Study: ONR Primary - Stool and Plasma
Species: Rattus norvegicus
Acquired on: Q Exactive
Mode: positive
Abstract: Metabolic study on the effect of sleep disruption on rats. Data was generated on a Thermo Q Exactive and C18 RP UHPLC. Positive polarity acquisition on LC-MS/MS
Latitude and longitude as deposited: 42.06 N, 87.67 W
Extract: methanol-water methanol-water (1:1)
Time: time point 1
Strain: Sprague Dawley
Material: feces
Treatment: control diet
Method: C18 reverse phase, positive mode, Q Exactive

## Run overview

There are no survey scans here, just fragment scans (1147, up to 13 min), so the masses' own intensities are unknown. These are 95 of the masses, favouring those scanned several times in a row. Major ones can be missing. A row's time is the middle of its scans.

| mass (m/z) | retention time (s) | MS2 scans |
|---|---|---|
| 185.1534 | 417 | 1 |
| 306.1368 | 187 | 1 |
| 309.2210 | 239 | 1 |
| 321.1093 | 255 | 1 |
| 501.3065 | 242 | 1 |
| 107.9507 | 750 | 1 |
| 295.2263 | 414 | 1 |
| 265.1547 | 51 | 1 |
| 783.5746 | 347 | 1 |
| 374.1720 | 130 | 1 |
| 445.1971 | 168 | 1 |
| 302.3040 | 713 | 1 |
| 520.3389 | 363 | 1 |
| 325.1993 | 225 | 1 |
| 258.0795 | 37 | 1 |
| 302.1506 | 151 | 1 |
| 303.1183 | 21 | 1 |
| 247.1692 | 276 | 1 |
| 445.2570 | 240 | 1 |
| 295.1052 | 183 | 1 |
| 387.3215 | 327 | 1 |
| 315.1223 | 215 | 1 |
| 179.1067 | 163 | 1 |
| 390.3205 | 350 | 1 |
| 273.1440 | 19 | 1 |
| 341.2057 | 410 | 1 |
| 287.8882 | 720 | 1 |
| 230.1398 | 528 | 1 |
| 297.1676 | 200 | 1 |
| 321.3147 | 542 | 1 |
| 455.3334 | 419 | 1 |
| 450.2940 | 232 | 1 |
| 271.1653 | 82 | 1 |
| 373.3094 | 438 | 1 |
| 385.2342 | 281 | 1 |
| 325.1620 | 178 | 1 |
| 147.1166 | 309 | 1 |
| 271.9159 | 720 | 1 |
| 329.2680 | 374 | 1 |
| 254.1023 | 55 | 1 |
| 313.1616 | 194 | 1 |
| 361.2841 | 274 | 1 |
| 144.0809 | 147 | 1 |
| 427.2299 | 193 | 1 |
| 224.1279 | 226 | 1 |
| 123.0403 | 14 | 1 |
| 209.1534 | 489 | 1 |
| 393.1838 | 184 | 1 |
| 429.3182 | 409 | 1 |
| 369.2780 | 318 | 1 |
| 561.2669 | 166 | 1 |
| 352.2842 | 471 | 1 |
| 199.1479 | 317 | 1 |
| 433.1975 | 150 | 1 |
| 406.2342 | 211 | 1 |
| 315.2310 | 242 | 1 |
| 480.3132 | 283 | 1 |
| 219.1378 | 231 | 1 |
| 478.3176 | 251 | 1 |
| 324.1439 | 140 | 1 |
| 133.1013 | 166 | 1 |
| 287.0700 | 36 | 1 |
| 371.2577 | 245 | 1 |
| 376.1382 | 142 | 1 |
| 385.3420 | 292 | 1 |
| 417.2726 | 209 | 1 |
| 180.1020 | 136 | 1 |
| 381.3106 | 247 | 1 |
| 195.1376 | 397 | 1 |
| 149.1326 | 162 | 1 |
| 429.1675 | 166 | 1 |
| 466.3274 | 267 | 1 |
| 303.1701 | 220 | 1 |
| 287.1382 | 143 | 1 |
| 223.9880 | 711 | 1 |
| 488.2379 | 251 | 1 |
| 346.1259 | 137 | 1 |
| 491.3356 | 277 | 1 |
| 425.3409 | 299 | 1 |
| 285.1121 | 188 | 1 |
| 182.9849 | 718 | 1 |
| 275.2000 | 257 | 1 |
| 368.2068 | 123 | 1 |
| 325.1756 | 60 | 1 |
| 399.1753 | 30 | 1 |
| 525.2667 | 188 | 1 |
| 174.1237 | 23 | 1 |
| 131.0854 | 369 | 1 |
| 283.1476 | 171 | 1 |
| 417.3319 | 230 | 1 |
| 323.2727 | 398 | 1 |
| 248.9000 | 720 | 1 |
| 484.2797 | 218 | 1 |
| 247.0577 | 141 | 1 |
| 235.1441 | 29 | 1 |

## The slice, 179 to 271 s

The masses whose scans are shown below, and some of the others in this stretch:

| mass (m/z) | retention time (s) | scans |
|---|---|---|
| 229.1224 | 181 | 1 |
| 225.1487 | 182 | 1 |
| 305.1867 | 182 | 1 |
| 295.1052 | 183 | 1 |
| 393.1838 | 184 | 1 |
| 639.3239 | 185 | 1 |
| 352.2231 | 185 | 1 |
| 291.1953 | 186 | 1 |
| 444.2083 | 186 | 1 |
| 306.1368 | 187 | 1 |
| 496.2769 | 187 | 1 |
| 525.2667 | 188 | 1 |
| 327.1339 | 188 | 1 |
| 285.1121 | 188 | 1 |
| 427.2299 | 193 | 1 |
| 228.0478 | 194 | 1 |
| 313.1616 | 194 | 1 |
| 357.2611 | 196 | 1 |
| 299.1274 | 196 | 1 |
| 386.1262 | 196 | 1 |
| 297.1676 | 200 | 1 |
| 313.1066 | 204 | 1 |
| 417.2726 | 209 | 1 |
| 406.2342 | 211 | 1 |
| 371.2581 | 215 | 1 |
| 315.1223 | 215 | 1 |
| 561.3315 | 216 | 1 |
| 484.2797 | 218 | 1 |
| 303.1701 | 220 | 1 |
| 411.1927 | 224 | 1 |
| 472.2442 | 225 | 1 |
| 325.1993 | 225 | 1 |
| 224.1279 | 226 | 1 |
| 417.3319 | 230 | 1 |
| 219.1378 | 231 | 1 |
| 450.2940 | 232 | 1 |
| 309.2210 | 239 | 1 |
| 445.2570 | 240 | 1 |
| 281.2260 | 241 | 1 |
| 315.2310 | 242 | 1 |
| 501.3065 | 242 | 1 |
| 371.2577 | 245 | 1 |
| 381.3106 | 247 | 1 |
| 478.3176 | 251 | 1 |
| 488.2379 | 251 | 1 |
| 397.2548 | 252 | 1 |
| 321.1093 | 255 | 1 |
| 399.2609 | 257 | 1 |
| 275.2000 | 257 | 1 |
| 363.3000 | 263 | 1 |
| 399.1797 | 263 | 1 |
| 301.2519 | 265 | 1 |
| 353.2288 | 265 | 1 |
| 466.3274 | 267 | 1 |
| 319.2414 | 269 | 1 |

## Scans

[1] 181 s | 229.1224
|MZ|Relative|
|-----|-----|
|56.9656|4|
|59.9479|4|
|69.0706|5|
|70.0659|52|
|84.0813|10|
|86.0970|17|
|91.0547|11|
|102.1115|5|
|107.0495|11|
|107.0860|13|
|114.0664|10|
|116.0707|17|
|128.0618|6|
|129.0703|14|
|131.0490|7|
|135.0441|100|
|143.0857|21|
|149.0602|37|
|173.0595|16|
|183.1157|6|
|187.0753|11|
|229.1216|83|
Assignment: Losses from the precursor: C3H6 to 187.0753, C4H8 to 173.0595. By mass alone: 143.0857 C11H11+, 129.0703 C10H9+, 107.0860 C8H11+, 107.0495 C7H7O+, 91.0547 C7H7+, 86.0970 C5H12N+, 84.0813 C5H10N+.

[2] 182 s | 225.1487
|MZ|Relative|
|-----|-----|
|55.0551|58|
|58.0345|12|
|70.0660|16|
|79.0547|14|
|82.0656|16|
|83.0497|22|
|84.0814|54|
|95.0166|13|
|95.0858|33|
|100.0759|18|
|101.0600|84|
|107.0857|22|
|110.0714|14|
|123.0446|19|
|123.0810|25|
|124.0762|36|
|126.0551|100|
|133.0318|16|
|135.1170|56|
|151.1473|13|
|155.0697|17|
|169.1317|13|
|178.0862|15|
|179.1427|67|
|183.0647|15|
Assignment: Losses from the precursor: CH2O2 to 179.1427. By mass alone: 135.1170 C10H15+, 123.0810 C8H11O+, 123.0446 C7H7O2+, 107.0857 C8H11+, 101.0600 C5H9O2+, 95.0858 C7H11+, 83.0497 C5H7O+, 79.0547 C6H7+.

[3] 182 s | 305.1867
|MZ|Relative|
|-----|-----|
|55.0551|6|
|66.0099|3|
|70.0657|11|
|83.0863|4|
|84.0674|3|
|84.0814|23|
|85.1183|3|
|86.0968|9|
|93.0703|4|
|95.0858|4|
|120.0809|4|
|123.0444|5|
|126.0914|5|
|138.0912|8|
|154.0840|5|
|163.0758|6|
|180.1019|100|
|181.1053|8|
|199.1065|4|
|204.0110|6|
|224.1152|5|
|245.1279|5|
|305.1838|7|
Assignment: Tentative composition C17H25N2O3+. A better scan would help confirm this. Estimated probability 0.57.
Peak assignments:
m/z 55.0551 C4H7+
m/z 70.0657 C4H8N+
m/z 84.0814 C5H10N+
m/z 86.0968 C5H12N+
m/z 93.0703 C7H9+
m/z 95.0858 C7H11+
m/z 120.0809 C8H10N+ (C9H15NO3 lost)
m/z 123.0444 C7H7O2+ (C10H18N2O lost)
m/z 126.0914 C7H12NO+ (C10H13NO2 lost)
m/z 138.0912 C8H12NO+ (C9H13NO2 lost)
m/z 163.0758 C10H11O2+ (C7H14N2O lost)
m/z 180.1019 C10H14NO2+ (C7H11NO lost)
m/z 245.1279 C14H17N2O2+ (C3H8O lost)
m/z 305.1838 C17H25N2O3+ precursor

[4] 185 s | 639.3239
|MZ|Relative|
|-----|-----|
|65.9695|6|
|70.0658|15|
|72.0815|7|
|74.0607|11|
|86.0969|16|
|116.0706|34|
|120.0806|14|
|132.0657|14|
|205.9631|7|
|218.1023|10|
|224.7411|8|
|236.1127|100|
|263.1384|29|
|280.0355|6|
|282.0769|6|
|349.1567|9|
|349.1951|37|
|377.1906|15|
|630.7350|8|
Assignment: C30H47N4O11+; most likely C30H46N4O11 as [M+H]+. No structure assigned. Estimated probability 0.89.
Structure candidates for C30H46N4O11 [M+H]+, most likely first:
CCC(C)C(NC(=O)C(NCC(=O)C(O)C(O)C(O)CO)C(C)O)C(=O)NC(Cc1ccccc1)C(=O)N1CCCC1C(=O)O (in silico): 0.12
CC(C)CC(NC(=O)C(NCC(=O)C(O)C(O)C(O)CO)C(C)O)C(=O)NC(Cc1ccccc1)C(=O)N1CCCC1C(=O)O (in silico): 0.08
something else: 0.80
Peak assignments:
m/z 70.0658 C4H8N+
m/z 72.0815 C4H10N+
m/z 74.0607 C3H8NO+
m/z 86.0969 C5H12N+
m/z 116.0706 C5H10NO2+
m/z 120.0806 C8H10N+
m/z 132.0657 C5H10NO3+
m/z 218.1023 C9H16NO5+
m/z 236.1127 C9H18NO6+
m/z 263.1384 C14H19N2O3+
m/z 282.0769 C16H12NO4+
m/z 349.1567 C9H25N4O10+
m/z 349.1951 C27H25+

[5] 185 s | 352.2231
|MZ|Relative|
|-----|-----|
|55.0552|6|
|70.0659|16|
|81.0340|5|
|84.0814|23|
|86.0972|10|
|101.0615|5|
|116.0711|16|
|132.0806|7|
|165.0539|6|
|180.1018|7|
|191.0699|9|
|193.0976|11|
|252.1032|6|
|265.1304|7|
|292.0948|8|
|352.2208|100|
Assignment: By mass alone: 132.0806 C9H10N+, 116.0711 C5H10NO2+, 84.0814 C5H10N+, 81.0340 C5H5O+.

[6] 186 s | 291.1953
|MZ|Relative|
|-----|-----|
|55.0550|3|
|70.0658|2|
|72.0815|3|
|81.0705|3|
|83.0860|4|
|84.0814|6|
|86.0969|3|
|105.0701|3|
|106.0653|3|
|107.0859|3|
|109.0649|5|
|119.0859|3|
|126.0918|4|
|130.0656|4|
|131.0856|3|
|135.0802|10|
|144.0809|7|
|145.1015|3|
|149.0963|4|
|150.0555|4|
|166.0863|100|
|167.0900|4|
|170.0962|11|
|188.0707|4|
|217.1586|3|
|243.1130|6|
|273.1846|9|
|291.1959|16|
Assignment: Ion formula C18H27O3+; adduct and structure open. A better scan would help confirm this. Some main peaks are unassigned, so the spectrum may be mixed.

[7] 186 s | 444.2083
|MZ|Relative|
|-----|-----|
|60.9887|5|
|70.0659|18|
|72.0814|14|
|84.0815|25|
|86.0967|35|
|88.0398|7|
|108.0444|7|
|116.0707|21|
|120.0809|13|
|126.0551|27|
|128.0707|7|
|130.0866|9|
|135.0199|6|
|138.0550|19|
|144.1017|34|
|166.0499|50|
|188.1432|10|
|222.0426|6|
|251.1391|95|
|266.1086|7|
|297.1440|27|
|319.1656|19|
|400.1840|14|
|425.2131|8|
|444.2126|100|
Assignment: By mass alone: 144.1017 C7H14NO2+, 138.0550 C7H8NO2+, 130.0866 C6H12NO2+, 128.0707 C6H10NO2+, 126.0551 C6H8NO2+, 120.0809 C8H10N+, 116.0707 C5H10NO2+, 108.0444 C6H6NO+, 88.0398 C3H6NO2+, 86.0967 C5H12N+, 72.0814 C4H10N+.

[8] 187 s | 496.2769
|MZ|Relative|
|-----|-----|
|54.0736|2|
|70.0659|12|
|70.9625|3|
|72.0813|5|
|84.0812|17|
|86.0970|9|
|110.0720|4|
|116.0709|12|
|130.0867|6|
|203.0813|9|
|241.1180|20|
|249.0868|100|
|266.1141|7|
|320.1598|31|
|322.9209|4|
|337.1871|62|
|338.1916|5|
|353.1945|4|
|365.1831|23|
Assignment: Tentative formulas, best first: C26H39N3NaO5+ 0.09. By mass alone: 130.0867 C6H12NO2+, 116.0709 C5H10NO2+, 86.0970 C5H12N+, 84.0812 C5H10N+.

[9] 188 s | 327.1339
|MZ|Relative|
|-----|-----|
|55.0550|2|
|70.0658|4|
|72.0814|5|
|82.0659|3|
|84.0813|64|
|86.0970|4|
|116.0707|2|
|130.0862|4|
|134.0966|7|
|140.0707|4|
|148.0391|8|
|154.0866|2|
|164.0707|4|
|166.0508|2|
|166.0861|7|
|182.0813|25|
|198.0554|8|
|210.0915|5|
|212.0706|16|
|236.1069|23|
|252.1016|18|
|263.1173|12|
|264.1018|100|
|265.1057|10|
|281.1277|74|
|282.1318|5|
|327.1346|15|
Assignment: C18H19N2O4+; most likely C18H18N2O4 as [M+H]+. No structure assigned. Estimated probability 0.82.
Structure candidates for C18H18N2O4 [M+H]+, most likely first:
NC(CCCCN1C(=O)c2cccc3cccc(c23)C1=O)C(=O)O (in silico): 0.18
something else: 0.82
Peak assignments:
m/z 70.0658 C4H8N+
m/z 72.0814 C4H10N+
m/z 84.0813 C5H10N+
m/z 86.0970 C5H12N+
m/z 134.0966 C9H12N+ (C9H7NO4 lost)
m/z 140.0707 C7H10NO2+ (C11H9NO2 lost)
m/z 148.0391 C8H6NO2+ (C10H13NO2 lost)
m/z 166.0861 C9H12NO2+ (C9H7NO2 lost)
m/z 182.0813 C9H12NO3+ (C9H7NO lost)
m/z 198.0554 C12H8NO2+ (C6H11NO2 lost)
m/z 210.0915 C14H12NO+ (C4H7NO3 lost)
m/z 212.0706 C13H10NO2+ (C5H9NO2 lost)
m/z 236.1069 C16H14NO+ (C2H5NO3 lost)
m/z 252.1016 C16H14NO2+ (C2H5NO2 lost)
m/z 263.1173 C17H15N2O+ (CH2O2 + H2O lost)
m/z 264.1018 C17H14NO2+ (CH5NO2 lost)
m/z 327.1346 C18H19N2O4+ precursor

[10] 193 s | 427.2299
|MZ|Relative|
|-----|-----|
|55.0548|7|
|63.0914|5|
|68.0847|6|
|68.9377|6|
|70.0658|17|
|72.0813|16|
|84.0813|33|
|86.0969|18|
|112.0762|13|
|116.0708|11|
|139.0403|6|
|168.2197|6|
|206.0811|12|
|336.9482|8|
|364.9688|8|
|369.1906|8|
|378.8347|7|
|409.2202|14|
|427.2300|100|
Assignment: Losses from the precursor: H2O to 409.2202. By mass alone: 116.0708 C5H10NO2+, 112.0762 C6H10NO+, 86.0969 C5H12N+, 84.0813 C5H10N+, 72.0813 C4H10N+, 55.0548 C4H7+.

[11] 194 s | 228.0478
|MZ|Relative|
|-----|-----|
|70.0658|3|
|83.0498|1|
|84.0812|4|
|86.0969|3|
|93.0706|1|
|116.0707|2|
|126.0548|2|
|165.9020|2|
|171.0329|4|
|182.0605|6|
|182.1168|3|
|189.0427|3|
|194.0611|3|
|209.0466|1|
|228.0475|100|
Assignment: Losses from the precursor: H2S to 194.0611. By mass alone: 126.0548 C6H8NO2+, 116.0707 C5H10NO2+.

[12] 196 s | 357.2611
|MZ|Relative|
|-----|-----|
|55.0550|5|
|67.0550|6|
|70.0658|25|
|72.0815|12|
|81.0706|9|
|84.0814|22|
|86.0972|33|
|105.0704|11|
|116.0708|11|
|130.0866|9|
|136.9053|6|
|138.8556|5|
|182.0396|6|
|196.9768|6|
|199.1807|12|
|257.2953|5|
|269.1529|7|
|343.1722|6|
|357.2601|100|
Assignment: By mass alone: 130.0866 C6H12NO2+, 116.0708 C5H10NO2+, 105.0704 C8H9+, 84.0814 C5H10N+.

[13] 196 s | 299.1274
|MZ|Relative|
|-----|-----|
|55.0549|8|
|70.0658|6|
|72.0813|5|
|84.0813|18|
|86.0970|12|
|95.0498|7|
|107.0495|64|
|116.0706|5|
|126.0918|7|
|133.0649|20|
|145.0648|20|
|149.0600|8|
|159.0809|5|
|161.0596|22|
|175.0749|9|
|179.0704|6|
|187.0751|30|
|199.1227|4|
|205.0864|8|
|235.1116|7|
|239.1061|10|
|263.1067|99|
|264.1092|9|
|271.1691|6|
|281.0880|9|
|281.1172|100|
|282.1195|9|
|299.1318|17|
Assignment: Losses from the precursor: H2O to 281.1172, 2 H2O to 263.1067. By mass alone: 126.0918 C7H12NO+, 107.0495 C7H7O+, 95.0498 C6H7O+, 86.0970 C5H12N+, 84.0813 C5H10N+.

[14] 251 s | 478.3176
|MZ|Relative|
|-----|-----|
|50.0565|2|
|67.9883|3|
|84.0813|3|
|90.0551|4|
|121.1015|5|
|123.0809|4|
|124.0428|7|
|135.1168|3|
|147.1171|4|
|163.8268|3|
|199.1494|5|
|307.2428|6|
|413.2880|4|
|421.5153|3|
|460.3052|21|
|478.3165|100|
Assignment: By mass alone: 147.1171 C11H15+, 135.1168 C10H15+, 123.0809 C8H11O+, 121.1015 C9H13+, 90.0551 C3H8NO2+, 84.0813 C5H10N+.

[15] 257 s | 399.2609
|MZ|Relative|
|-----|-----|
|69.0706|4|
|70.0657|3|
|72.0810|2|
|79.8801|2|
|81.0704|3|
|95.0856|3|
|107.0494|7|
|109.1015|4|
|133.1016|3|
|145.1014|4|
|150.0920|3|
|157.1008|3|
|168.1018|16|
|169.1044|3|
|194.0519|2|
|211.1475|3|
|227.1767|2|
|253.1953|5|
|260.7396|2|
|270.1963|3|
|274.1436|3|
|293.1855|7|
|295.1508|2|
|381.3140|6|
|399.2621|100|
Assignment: C22H36N2NaO3+; most likely C22H36N2O3 as [M+Na]+. No structure assigned. Another ion of the same compound would help confirm this. Estimated probability 0.85.
Peak assignments:
m/z 69.0706 C5H9+
m/z 70.0657 C4H8N+
m/z 72.0810 C4H10N+
m/z 81.0704 C6H9+
m/z 95.0856 C7H11+
m/z 107.0494 C7H7O+
m/z 109.1015 C8H13+
m/z 133.1016 C10H13+
m/z 145.1014 C11H13+
m/z 150.0920 C9H12NO+
m/z 157.1008 C12H13+
m/z 168.1018 C9H14NO2+
m/z 211.1475 C16H19+
m/z 253.1953 C19H25+
m/z 270.1963 C17H27NaO+•
m/z 274.1436 C16H20NO3+
m/z 293.1855 C16H25N2O3+ (C6H11Na lost)
m/z 399.2621 C22H36N2NaO3+ precursor

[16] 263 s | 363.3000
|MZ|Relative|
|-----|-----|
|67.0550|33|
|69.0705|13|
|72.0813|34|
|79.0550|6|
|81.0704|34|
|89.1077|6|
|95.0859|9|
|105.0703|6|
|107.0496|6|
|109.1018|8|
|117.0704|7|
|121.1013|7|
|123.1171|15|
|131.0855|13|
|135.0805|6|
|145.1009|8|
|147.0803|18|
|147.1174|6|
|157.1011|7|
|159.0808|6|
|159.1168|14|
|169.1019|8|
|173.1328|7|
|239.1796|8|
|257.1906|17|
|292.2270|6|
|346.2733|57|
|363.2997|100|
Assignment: C22H39N2O2+; most likely C22H38N2O2 as [M+H]+. No structure assigned. Estimated probability 0.76.
Peak assignments:
m/z 67.0550 C5H7+
m/z 69.0705 C5H9+
m/z 72.0813 C4H10N+
m/z 79.0550 C6H7+
m/z 81.0704 C6H9+
m/z 89.1077 C4H13N2+
m/z 95.0859 C7H11+
m/z 105.0703 C8H9+
m/z 107.0496 C7H7O+
m/z 109.1018 C8H13+
m/z 117.0704 C9H9+
m/z 121.1013 C9H13+
m/z 123.1171 C9H15+
m/z 131.0855 C10H11+
m/z 135.0805 C9H11O+
m/z 145.1009 C11H13+
m/z 147.0803 C10H11O+
m/z 147.1174 C11H15+
m/z 157.1011 C12H13+
m/z 159.0808 C11H11O+
m/z 159.1168 C12H15+
m/z 169.1019 C13H13+
m/z 173.1328 C13H17+ (C9H22N2O2 lost)
m/z 292.2270 C18H30NO2+ (C4H9N lost)
m/z 363.2997 C22H39N2O2+ precursor

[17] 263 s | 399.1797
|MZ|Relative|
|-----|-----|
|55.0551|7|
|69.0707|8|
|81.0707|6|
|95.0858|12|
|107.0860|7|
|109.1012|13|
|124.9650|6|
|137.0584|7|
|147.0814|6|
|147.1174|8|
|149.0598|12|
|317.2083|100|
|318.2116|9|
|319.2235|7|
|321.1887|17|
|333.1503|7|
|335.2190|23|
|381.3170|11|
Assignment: Tentative composition C16H27N6O4S+. Another ion of the same compound would help confirm this. Estimated probability 0.56.
Peak assignments:
m/z 55.0551 C4H7+
m/z 69.0707 C5H9+
m/z 81.0707 C6H9+
m/z 95.0858 C7H11+
m/z 107.0860 C8H11+
m/z 109.1012 C8H13+
m/z 147.0814 C10H11O+
m/z 147.1174 C11H15+
m/z 317.2083 C16H25N6O+ (H2O3S lost)
m/z 319.2235 C16H27N6O+ (SO3 lost)
m/z 333.1503 C15H21N6OS+
m/z 335.2190 C16H27N6O2+ (O2S lost)

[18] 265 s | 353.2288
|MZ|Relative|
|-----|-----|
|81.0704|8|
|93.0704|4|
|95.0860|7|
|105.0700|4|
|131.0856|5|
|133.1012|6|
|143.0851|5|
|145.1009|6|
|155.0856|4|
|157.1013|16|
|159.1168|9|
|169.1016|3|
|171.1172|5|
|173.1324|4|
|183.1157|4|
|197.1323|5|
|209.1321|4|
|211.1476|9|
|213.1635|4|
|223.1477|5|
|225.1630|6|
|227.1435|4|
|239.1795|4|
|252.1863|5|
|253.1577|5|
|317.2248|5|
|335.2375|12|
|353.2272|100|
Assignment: By mass alone: 173.1324 C13H17+, 171.1172 C13H15+, 169.1016 C13H13+, 159.1168 C12H15+, 157.1013 C12H13+, 155.0856 C12H11+, 145.1009 C11H13+, 133.1012 C10H13+, 131.0856 C10H11+, 105.0700 C8H9+, 95.0860 C7H11+, 93.0704 C7H9+, 81.0704 C6H9+.

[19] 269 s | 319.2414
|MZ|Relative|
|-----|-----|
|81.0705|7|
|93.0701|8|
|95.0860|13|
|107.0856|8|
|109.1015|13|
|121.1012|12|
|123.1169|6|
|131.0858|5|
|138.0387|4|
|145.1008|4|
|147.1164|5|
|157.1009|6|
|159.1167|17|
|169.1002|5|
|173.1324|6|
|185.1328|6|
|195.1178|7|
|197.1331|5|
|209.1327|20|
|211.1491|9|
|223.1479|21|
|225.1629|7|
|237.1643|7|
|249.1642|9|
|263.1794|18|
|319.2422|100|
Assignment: Tentative composition C24H31+. Estimated probability 0.77.
Peak assignments:
m/z 81.0705 C6H9+
m/z 93.0701 C7H9+
m/z 95.0860 C7H11+
m/z 107.0856 C8H11+
m/z 109.1015 C8H13+
m/z 121.1012 C9H13+ (C15H18 lost)
m/z 123.1169 C9H15+ (C15H16 lost)
m/z 131.0858 C10H11+ (C14H20 lost)
m/z 145.1008 C11H13+ (C13H18 lost)
m/z 147.1164 C11H15+ (C13H16 lost)
m/z 157.1009 C12H13+ (C12H18 lost)
m/z 159.1167 C12H15+ (C12H16 lost)
m/z 173.1324 C13H17+ (C11H14 lost)
m/z 185.1328 C14H17+ (C10H14 lost)
m/z 195.1178 C15H15+ (C9H16 lost)
m/z 197.1331 C15H17+ (C9H14 lost)
m/z 209.1327 C16H17+ (C8H14 lost)
m/z 211.1491 C16H19+ (C8H12 lost)
m/z 223.1479 C17H19+ (C7H12 lost)
m/z 237.1643 C18H21+ (C6H10 lost)
m/z 249.1642 C19H21+ (C5H10 lost)
m/z 263.1794 C20H23+ (C4H8 lost)
m/z 319.2422 C24H31+ precursor

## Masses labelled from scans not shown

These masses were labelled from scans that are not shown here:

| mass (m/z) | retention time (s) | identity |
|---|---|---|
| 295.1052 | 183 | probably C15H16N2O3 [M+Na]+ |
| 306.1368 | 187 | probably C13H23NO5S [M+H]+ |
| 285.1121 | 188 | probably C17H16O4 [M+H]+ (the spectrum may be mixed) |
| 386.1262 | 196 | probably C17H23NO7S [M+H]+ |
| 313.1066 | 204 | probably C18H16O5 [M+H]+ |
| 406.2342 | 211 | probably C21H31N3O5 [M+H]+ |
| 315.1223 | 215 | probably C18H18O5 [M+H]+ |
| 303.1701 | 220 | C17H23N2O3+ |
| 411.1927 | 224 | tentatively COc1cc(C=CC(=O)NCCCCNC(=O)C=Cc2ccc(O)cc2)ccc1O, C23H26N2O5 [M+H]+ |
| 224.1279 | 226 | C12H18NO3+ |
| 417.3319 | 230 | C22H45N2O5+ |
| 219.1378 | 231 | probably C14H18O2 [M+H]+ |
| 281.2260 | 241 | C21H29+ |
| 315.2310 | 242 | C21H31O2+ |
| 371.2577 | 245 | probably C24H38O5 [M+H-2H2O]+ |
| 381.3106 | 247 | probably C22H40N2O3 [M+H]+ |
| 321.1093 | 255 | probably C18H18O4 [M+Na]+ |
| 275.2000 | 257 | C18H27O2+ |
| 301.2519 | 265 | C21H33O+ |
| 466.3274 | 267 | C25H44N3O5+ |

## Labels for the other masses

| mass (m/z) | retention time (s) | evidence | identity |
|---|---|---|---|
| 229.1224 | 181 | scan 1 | no label |
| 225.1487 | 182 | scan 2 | no label |
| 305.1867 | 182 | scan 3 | tentatively C17H25N2O3+ |
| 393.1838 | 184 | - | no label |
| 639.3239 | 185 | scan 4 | probably C30H46N4O11 [M+H]+ |
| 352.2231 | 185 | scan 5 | no label |
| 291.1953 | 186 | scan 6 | probably C18H27O3+ (the spectrum may be mixed) |
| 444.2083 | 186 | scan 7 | no label |
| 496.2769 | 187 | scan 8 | no label |
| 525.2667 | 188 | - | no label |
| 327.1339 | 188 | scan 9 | probably C18H18N2O4 [M+H]+ |
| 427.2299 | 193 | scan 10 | no label |
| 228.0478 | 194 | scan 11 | no label |
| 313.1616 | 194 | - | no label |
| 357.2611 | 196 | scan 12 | no label |
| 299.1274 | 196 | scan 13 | no label |
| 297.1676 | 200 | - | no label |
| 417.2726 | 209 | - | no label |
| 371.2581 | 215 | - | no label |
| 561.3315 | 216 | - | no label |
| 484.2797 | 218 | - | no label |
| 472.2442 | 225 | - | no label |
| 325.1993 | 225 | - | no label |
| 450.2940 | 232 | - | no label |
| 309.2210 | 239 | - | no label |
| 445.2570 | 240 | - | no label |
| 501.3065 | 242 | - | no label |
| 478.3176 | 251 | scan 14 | no label |
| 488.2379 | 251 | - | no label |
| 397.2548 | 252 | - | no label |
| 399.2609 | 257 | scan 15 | probably C22H36N2O3 [M+Na]+ |
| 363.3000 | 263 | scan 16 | probably C22H38N2O2 [M+H]+ |
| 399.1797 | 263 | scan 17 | tentatively C16H27N6O4S+ |
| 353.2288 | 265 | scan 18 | no label |
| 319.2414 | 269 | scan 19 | tentatively C24H31+ |